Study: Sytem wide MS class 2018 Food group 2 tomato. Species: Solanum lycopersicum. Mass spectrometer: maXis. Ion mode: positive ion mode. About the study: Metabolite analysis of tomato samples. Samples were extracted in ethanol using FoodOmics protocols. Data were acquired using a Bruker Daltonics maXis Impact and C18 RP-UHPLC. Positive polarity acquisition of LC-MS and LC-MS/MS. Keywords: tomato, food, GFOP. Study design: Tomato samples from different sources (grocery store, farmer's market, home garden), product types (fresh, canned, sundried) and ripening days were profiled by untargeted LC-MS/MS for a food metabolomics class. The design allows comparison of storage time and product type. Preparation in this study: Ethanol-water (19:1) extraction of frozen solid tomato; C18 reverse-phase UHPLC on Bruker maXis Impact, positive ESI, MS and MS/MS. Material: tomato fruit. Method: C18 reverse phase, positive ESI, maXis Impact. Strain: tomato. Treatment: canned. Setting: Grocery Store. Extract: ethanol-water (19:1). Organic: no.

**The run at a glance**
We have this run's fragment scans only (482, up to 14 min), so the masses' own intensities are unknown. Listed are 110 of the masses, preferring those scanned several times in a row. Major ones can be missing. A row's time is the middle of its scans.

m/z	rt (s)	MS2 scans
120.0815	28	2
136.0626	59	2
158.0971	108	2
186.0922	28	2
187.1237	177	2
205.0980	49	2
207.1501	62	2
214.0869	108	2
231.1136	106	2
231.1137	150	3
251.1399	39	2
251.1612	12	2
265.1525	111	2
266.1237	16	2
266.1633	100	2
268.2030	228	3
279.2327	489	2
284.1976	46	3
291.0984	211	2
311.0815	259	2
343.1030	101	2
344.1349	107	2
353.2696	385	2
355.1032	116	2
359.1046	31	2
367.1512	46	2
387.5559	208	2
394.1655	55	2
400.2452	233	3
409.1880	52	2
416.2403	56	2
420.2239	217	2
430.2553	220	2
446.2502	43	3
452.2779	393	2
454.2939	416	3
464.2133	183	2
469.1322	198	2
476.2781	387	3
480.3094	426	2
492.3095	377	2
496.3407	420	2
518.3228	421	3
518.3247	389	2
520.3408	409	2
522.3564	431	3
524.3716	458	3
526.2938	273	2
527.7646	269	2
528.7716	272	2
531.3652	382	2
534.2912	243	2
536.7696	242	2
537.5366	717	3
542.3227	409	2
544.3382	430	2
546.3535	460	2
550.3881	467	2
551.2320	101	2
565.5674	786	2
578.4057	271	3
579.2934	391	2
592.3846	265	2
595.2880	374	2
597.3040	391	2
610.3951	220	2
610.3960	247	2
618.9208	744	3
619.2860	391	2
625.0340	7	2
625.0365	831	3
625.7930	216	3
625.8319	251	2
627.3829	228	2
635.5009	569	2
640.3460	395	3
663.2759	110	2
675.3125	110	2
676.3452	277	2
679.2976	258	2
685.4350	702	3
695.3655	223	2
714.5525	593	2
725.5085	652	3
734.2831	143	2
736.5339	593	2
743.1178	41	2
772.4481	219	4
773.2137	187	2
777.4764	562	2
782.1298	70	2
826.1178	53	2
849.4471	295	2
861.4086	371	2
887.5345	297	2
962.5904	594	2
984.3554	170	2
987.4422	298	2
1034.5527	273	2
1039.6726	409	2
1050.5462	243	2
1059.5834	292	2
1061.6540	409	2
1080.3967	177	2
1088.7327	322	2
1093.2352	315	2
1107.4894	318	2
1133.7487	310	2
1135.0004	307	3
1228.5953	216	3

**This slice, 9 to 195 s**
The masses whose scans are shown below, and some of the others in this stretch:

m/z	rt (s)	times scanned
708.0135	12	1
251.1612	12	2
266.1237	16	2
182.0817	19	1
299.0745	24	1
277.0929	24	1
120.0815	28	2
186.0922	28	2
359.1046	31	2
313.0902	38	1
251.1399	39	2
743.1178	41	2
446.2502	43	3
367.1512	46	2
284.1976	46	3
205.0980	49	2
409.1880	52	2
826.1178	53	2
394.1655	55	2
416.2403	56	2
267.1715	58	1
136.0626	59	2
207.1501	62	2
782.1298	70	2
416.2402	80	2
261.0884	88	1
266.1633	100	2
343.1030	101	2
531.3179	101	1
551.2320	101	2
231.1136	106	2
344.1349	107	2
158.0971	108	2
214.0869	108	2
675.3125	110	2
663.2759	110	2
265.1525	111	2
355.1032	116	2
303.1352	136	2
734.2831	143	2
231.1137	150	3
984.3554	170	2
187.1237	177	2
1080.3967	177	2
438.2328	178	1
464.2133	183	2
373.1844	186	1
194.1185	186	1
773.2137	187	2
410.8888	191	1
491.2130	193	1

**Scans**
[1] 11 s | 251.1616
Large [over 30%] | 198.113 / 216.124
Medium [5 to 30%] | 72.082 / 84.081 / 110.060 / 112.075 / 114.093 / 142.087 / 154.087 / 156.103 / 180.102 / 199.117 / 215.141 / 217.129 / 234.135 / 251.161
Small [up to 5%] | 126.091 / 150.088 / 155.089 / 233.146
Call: Ion C10H23N2O5+, likely [M+H]+ of C10H22N2O5; structure open. Class: Organooxygen compounds.
Candidates for C10H22N2O5 [M+H]+, with the chance of each:
  NCCCCNCC(=O)C(O)C(O)C(O)CO (in silico), p=0.10
  NCCCCNCC1(O)OCC(O)C(O)C1O (in silico), p=0.06
  NCCCCNC(C=O)C(O)C(O)C(O)CO (in silico), p=0.04
  other, p=0.80
Peak formulas, by exact mass:
  251.161 precursor
  234.135 C10H20NO5+ (loss of NH3)
  216.124 C10H18NO4+ (loss of H2O + NH3)
  215.141 C10H19N2O3+ (loss of 2 H2O)
  198.113 C10H16NO3+ (loss of 2 H2O + NH3)
  180.102 C10H14NO2+
  156.103 C8H14NO2+
  154.087 C8H12NO2+
  142.087 C7H12NO2+
  114.093 C6H12NO+
  110.060 C6H8NO+
  84.081 C5H10N+
  72.082 C4H10N+

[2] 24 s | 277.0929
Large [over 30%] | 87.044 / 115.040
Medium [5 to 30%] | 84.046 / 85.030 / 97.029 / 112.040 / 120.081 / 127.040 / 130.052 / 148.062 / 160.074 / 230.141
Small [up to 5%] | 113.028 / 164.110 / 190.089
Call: Neutral losses: C6H10O5 to 115.040. Low-mass fragments fit 127.040 C6H7O3+, 120.081 C8H10N+, 115.040 C5H7O3+, 112.040 C5H6NO2+, 97.029 C5H5O2+, 87.044 C4H7O2+, 84.046 C4H6NO+.

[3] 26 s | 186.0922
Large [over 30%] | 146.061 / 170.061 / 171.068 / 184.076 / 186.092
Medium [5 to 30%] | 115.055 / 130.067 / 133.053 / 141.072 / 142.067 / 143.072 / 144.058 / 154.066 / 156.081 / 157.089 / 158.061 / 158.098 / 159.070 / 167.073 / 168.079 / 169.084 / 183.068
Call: Neutral losses: CH2O to 156.081, CH4O to 154.066, CH3NO to 141.072. Low-mass fragments fit 158.098 C11H12N+, 156.081 C11H10N+, 115.055 C9H7+.

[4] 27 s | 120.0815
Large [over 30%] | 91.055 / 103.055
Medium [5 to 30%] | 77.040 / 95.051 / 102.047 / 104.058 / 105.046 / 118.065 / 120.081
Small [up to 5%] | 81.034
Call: Composition C8H10N+; not identified further.
Peak formulas, by exact mass:
  120.081 precursor
  103.055 C8H7+ (loss of NH3)
  91.055 C7H7+ (loss of CH3N)
  77.040 C6H5+ (loss of C2H5N)

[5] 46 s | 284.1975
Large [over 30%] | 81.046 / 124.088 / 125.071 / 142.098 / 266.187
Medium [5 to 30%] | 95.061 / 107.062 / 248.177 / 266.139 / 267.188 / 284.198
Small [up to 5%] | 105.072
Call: Composition C14H26N3O3+; not identified further.
Peak formulas, by exact mass:
  284.198 precursor
  266.187 C14H24N3O2+ (loss of H2O)
  248.177 C14H22N3O+ (loss of 2 H2O)
  142.098 C6H12N3O+
  125.071 C6H9N2O+
  124.088 C6H10N3+
  107.062 C6H7N2+
  95.061 C5H7N2+
  81.046 C4H5N2+

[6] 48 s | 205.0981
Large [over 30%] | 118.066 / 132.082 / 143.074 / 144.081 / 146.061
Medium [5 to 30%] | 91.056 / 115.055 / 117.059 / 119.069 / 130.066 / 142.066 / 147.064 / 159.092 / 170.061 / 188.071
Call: Tryptophan, C11H12N2O2, [M+H]+, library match (level 2). SMILES c1cccc2[nH]cc(CC(N)C(=O)O)c12.
Peak formulas, by exact mass:
  188.071 C11H10NO2+ (loss of NH3)
  170.061 C11H8NO+ (loss of H2O + NH3)
  159.092 C10H11N2+ tryptophan immonium
  146.061 C9H8NO+ (loss of C2H5NO)
  144.081 C10H10N+ (loss of CH3NO2)
  143.074 C10H9N+•
  142.066 C10H8N+ (loss of CH5NO2)
  132.082 C9H10N+ (loss of C2H3NO2)
  130.066 C9H8N+ indolylmethyl (quinolinium)
  118.066 C8H8N+ (loss of C3H5NO2)
  117.059 C8H7N+•
  115.055 C9H7+ (loss of C2H6N2O2)
  91.056 C7H7+

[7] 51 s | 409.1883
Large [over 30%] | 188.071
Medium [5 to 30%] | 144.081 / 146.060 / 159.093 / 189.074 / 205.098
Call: Composition C22H25N4O4+; not identified further.
Peak formulas, by exact mass:
  205.098 C11H13N2O2+
  188.071 C11H10NO2+
  159.093 C10H11N2+
  146.060 C9H8NO+
  144.081 C10H10N+

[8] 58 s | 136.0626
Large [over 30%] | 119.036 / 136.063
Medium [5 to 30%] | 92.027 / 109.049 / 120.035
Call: Composition C5H6N5+; not identified further.
Peak formulas, by exact mass:
  136.063 precursor
  119.036 C5H3N4+ (loss of NH3)

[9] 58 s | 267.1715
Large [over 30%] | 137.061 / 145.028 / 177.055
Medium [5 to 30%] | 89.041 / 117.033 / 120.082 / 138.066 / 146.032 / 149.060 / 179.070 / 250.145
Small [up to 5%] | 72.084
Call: Tentative composition C14H23N2O3+.
Candidates, with the chance of each:
  COc1cc(CCC(=O)NCCCCN)ccc1O as [M+H]+, p=0.15
  COc1cc(C=CC(=O)NCC(C)C)ccc1O as [M+NH4]+, p=0.13
  N-butyl-3-(4-hydroxy-3-methoxyphenyl)prop-2-enamide, CCCCNC(=O)C=Cc1ccc(O)c(OC)c1 as [M+NH4]+, p=0.04
  other, p=0.68
Peak formulas, by exact mass:
  250.145 C14H20NO3+ (loss of NH3)
  149.060 C9H9O2+
  145.028 C9H5O2+
  137.061 C8H9O2+
  120.082 C8H10N+
  117.033 C8H5O+

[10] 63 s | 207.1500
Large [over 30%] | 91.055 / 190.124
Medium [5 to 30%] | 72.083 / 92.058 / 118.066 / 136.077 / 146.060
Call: Ion C12H19N2O+, likely [M+H]+ of C12H18N2O; structure open.
Candidates for C12H18N2O [M+H]+, with the chance of each:
  N-(4-aminobutyl)-2-phenylacetamide, NCCCCNC(=O)Cc1ccccc1 (in silico), p=0.21
  other, p=0.79
Peak formulas, by exact mass:
  190.124 C12H16NO+ (loss of NH3)
  136.077 C8H10NO+ (loss of C4H9N)
  118.066 C8H8N+ (loss of C4H11NO)
  91.055 C7H7+

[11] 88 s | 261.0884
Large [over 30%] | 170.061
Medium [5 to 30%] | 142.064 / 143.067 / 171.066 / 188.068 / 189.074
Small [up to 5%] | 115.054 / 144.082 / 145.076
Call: [M+H]+ of C13H12N2O4; best candidate, uncertain: O=C(O)C1Cc2c([nH]c3ccccc23)C(C(=O)O)N1.
Candidates for C13H12N2O4 [M+H]+, with the chance of each:
  O=C(O)C1Cc2c([nH]c3ccccc23)C(C(=O)O)N1, p=0.59
  other, p=0.41
Peak formulas, by exact mass:
  170.061 C11H8NO+ (loss of C2H5NO3)
  145.076 C9H9N2+
  144.082 C10H10N+
  115.054 C9H7+

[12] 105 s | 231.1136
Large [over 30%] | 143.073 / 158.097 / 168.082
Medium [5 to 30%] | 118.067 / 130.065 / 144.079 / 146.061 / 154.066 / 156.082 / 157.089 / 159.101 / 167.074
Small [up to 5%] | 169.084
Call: [M+H]+, C13H14N2O2, CC1NC(C(=O)O)Cc2c1[nH]c1ccccc21, Tetrahydroharman-3-carboxylic acid [level 2].
Peak formulas, by exact mass:
  168.082 C12H10N+ (loss of CH5NO2)
  158.097 C11H12N+ (loss of C2H3NO2)
  156.082 C11H10N+ (loss of C2H5NO2)
  154.066 C11H8N+ (loss of C2H7NO2)
  146.061 C9H8NO+ (loss of C4H7NO)
  143.073 C10H9N+•
  130.065 C9H8N+ indolylmethyl (quinolinium)

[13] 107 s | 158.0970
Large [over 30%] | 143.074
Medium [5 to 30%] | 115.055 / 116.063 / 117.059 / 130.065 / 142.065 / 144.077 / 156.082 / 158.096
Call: Composition C11H12N+; not identified further. Possibly formed in the source.
Peak formulas, by exact mass:
  158.096 precursor
  143.074 C10H9N+•
  142.065 C10H8N+ (loss of CH4)
  130.065 C9H8N+ (loss of C2H4)
  117.059 C8H7N+•
  116.063 C9H8+•
  115.055 C9H7+ (loss of C2H5N)

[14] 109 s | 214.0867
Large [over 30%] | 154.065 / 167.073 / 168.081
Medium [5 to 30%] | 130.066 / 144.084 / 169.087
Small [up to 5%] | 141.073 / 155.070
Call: Elutes with scan 12, and together they fit one molecule, C13H14N2O2, as [M+H]+ there and [M+H-NH3]+ here. So this ion is probably C13H12NO2+.
Peak formulas, by exact mass:
  168.081 C12H10N+ (loss of CH2O2)
  167.073 C12H9N+•
  154.065 C11H8N+ (loss of C2H4O2)
  130.066 C9H8N+ (loss of C4H4O2)

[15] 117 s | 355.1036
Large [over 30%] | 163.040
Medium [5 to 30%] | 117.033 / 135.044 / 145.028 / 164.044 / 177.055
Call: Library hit: Chlorogenic Acid; C16H18O9; [M+H]+; C1(O)(C(=O)O)CC(O)C(O)C(OC(=O)C=Cc2ccc(O)c(O)c2)C1. The spectrum does not separate it from Cryptochlorogenic acid (O=C(C=Cc1ccc(O)c(O)c1)OC1C(O)CC(O)(C(=O)O)CC1O).
Peak formulas, by exact mass:
  177.055 C10H9O3+
  163.040 C9H7O3+
  145.028 C9H5O2+
  135.044 C8H7O2+
  117.033 C8H5O+

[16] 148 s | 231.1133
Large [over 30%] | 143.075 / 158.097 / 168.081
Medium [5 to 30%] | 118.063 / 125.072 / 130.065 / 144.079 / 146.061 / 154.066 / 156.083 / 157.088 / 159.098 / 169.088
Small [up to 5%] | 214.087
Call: Level 2: Tetrahydroharman-3-carboxylic acid | C13H14N2O2 | [M+H]+ | CC1NC(C(=O)O)Cc2c1[nH]c1ccccc21 Stereochemistry is not determined.
Peak formulas, by exact mass:
  214.087 C13H12NO2+ (loss of NH3)
  168.081 C12H10N+ (loss of CH5NO2)
  158.097 C11H12N+ (loss of C2H3NO2)
  154.066 C11H8N+ (loss of C2H7NO2)
  146.061 C9H8NO+ (loss of C4H7NO)
  143.075 C10H9N+•

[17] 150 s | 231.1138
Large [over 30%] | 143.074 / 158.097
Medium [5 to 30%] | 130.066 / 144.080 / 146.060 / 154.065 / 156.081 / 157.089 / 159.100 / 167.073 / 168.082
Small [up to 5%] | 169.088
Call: Putatively Tetrahydroharman-3-carboxylic acid (C13H14N2O2, [M+H]+): CC1NC(C(=O)O)Cc2c1[nH]c1ccccc21.
Peak formulas, by exact mass:
  168.082 C12H10N+ (loss of CH5NO2)
  158.097 C11H12N+ (loss of C2H3NO2)
  157.089 C11H11N+•
  156.081 C11H10N+ (loss of C2H5NO2)
  154.065 C11H8N+ (loss of C2H7NO2)
  146.060 C9H8NO+ (loss of C4H7NO)
  143.074 C10H9N+•
  130.066 C9H8N+ indolylmethyl (quinolinium)

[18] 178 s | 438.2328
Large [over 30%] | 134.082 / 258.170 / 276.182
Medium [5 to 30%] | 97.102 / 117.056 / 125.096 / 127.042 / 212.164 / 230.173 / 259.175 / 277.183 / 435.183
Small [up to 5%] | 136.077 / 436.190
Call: Tentative composition C19H36NO10+.
Peak formulas, by exact mass:
  276.182 C13H26NO5+
  136.077 C8H10NO+
  134.082 C5H12NO3+
  125.096 C8H13O+
  117.056 C5H9O3+
  97.102 C7H13+

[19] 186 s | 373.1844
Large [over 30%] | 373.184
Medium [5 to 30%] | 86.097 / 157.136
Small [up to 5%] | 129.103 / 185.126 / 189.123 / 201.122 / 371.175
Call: Low-mass fragments fit 129.103 C6H13N2O+, 86.097 C5H12N+.

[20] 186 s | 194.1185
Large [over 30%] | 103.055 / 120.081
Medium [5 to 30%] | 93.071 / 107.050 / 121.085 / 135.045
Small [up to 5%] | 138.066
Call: [M+H]+ of C11H15NO2; best candidate, uncertain: Ethyl L-phenylalanate, CCOC(=O)C(N)Cc1ccccc1. Class: Carboxylic acids and derivatives.
Candidates for C11H15NO2 [M+H]+, with the chance of each:
  Ethyl L-phenylalanate, CCOC(=O)C(N)Cc1ccccc1, p=0.63
  other, p=0.37
Peak formulas, by exact mass:
  135.045 C8H7O2+ (loss of C3H9N)
  120.081 C8H10N+ (loss of C3H6O2)
  107.050 C7H7O+ (loss of C4H9NO)
  103.055 C8H7+ (loss of C3H9NO2)
  93.071 C7H9+

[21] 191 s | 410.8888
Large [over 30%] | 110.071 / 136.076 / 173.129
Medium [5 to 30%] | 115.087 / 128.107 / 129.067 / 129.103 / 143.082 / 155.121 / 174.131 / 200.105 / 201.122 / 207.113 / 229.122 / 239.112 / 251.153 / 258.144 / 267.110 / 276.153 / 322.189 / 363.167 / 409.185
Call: Low-mass fragments fit 143.082 C6H11N2O2+, 129.103 C6H13N2O+, 115.087 C5H11N2O+, 110.071 C5H8N3+.

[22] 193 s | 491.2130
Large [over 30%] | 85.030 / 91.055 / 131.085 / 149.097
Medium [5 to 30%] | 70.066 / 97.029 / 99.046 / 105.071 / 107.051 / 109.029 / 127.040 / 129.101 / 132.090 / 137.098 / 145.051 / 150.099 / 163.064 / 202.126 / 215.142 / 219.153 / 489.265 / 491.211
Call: Low-mass fragments fit 149.097 C10H13O+, 127.040 C6H7O3+, 109.029 C6H5O2+, 91.055 C7H7+.

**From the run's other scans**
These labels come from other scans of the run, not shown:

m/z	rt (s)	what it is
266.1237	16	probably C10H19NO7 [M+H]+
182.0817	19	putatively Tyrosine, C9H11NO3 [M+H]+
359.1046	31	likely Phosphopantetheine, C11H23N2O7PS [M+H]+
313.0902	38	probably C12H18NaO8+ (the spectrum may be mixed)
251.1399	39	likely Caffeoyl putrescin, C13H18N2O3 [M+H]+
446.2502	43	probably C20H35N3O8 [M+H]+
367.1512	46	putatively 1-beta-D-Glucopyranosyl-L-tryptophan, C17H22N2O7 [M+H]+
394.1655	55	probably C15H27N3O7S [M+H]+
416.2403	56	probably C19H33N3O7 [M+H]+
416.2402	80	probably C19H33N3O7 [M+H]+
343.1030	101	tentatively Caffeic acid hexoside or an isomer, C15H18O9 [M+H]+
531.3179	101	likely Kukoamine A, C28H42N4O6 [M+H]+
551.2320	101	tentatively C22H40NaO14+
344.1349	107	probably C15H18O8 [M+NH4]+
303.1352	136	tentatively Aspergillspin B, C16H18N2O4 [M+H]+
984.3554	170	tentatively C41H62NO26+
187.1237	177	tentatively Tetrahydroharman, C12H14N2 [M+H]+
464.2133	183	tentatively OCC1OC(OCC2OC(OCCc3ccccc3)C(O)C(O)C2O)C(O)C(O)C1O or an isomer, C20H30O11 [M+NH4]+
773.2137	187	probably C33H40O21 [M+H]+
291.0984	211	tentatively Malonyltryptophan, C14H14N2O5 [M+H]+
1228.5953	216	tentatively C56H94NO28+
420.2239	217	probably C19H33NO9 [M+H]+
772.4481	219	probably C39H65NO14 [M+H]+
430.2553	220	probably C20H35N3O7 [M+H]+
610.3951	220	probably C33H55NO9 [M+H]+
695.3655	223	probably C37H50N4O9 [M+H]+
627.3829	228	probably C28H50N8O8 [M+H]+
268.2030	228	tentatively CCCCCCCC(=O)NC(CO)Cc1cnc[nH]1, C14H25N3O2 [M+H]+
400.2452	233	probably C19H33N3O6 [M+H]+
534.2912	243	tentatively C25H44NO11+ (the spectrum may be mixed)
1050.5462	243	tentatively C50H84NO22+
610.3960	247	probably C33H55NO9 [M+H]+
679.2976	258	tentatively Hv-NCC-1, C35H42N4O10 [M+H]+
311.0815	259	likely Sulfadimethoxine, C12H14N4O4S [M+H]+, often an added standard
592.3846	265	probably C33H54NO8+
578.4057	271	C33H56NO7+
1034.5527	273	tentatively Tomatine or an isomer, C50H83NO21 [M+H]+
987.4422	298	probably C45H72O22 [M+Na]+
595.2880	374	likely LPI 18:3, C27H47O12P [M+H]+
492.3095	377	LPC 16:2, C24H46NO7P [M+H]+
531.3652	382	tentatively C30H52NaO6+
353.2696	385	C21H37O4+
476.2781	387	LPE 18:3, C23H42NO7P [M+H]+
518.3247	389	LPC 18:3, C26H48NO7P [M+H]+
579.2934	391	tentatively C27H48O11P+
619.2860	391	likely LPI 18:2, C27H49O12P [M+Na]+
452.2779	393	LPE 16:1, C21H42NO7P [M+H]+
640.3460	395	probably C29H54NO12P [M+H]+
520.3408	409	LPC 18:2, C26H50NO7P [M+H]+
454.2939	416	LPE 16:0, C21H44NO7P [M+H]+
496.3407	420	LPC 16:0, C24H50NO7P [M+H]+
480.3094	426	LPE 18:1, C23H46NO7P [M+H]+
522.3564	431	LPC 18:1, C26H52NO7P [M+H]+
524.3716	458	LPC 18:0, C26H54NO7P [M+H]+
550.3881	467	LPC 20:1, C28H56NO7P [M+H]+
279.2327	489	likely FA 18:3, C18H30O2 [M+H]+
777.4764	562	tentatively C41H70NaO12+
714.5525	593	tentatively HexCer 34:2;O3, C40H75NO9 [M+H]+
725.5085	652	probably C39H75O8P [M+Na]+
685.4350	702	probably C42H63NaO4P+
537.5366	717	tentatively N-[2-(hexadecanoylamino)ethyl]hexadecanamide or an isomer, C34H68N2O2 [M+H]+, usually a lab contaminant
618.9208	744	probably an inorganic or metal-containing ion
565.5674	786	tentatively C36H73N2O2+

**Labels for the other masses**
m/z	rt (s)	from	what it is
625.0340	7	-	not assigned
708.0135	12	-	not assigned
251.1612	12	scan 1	probably C10H22N2O5 [M+H]+
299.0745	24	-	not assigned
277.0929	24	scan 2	not assigned
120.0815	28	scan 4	C8H10N+
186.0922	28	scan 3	not assigned
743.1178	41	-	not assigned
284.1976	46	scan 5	C14H26N3O3+
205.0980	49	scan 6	putatively Tryptophan, C11H12N2O2 [M+H]+
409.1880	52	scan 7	C22H25N4O4+
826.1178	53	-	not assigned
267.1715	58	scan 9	tentatively C14H23N2O3+
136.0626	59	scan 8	C5H6N5+
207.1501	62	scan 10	probably C12H18N2O [M+H]+
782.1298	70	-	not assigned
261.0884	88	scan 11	tentatively O=C(O)C1Cc2c([nH]c3ccccc23)C(C(=O)O)N1, C13H12N2O4 [M+H]+
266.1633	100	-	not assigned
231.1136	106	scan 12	putatively Tetrahydroharman-3-carboxylic acid, C13H14N2O2 [M+H]+
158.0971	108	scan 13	C11H12N+
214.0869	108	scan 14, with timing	probably [M+H-NH3]+ of the molecule that gives 231.1136 (putatively Tetrahydroharman-3-carboxylic acid)
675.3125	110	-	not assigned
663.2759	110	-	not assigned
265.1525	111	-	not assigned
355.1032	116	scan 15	putatively Chlorogenic Acid or an isomer, C16H18O9 [M+H]+
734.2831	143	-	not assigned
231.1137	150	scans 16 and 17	putatively Tetrahydroharman-3-carboxylic acid, C13H14N2O2 [M+H]+
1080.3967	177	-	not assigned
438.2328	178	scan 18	tentatively C19H36NO10+
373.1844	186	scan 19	not assigned
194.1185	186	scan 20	tentatively Ethyl L-phenylalanate, C11H15NO2 [M+H]+
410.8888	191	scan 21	not assigned
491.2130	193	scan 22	not assigned
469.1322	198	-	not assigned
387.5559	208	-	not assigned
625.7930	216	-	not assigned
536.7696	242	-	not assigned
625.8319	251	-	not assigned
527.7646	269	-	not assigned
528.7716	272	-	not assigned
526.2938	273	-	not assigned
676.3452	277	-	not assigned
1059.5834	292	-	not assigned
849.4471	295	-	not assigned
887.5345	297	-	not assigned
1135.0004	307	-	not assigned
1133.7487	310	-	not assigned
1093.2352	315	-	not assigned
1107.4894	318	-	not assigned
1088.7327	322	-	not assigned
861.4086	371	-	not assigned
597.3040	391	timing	probably [M+H]+ of the molecule that gives 619.2860 (likely LPI 18:2)
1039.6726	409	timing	probably [2M+H]+ of the molecule that gives 520.3408 (LPC 18:2)
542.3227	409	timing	probably [M+Na]+ of the molecule that gives 520.3408 (LPC 18:2)
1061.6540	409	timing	probably [2M+Na]+ of the molecule that gives 520.3408 (LPC 18:2)
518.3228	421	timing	probably [M+Na]+ of the molecule that gives 496.3407 (LPC 16:0)
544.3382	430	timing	probably [M+Na]+ of the molecule that gives 522.3564 (LPC 18:1)
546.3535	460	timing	probably [M+Na]+ of the molecule that gives 524.3716 (LPC 18:0)
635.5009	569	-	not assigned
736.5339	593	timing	probably [M+Na]+ of the molecule that gives 714.5525 (tentatively HexCer 34:2;O3)
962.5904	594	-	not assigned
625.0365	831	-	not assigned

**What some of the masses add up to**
- At 106 s, 2 masses probably come from one molecule, putatively Tetrahydroharman-3-carboxylic acid (C13H14N2O2): 231.1136 [M+H]+ and 214.0869 [M+H-NH3]+.
- At 391 s, 2 masses probably come from one molecule, likely LPI 18:2 (C27H49O12P): 619.2860 [M+Na]+ and 597.3040 [M+H]+.
- At 409 s, 4 masses probably come from one molecule, LPC 18:2 (C26H50NO7P): 520.3408 [M+H]+, 542.3227 [M+Na]+, 1039.6726 [2M+H]+ and 1061.6540 [2M+Na]+.
- At 420 s, 2 masses probably come from one molecule, LPC 16:0 (C24H50NO7P): 496.3407 [M+H]+ and 518.3228 [M+Na]+.
- At 431 s, 2 masses probably come from one molecule, LPC 18:1 (C26H52NO7P): 522.3564 [M+H]+ and 544.3382 [M+Na]+.
- At 458 s, 2 masses probably come from one molecule, LPC 18:0 (C26H54NO7P): 524.3716 [M+H]+ and 546.3535 [M+Na]+.
- At 593 s, 2 masses probably come from one molecule, tentatively HexCer 34:2;O3 (C40H75NO9): 714.5525 [M+H]+ and 736.5339 [M+Na]+.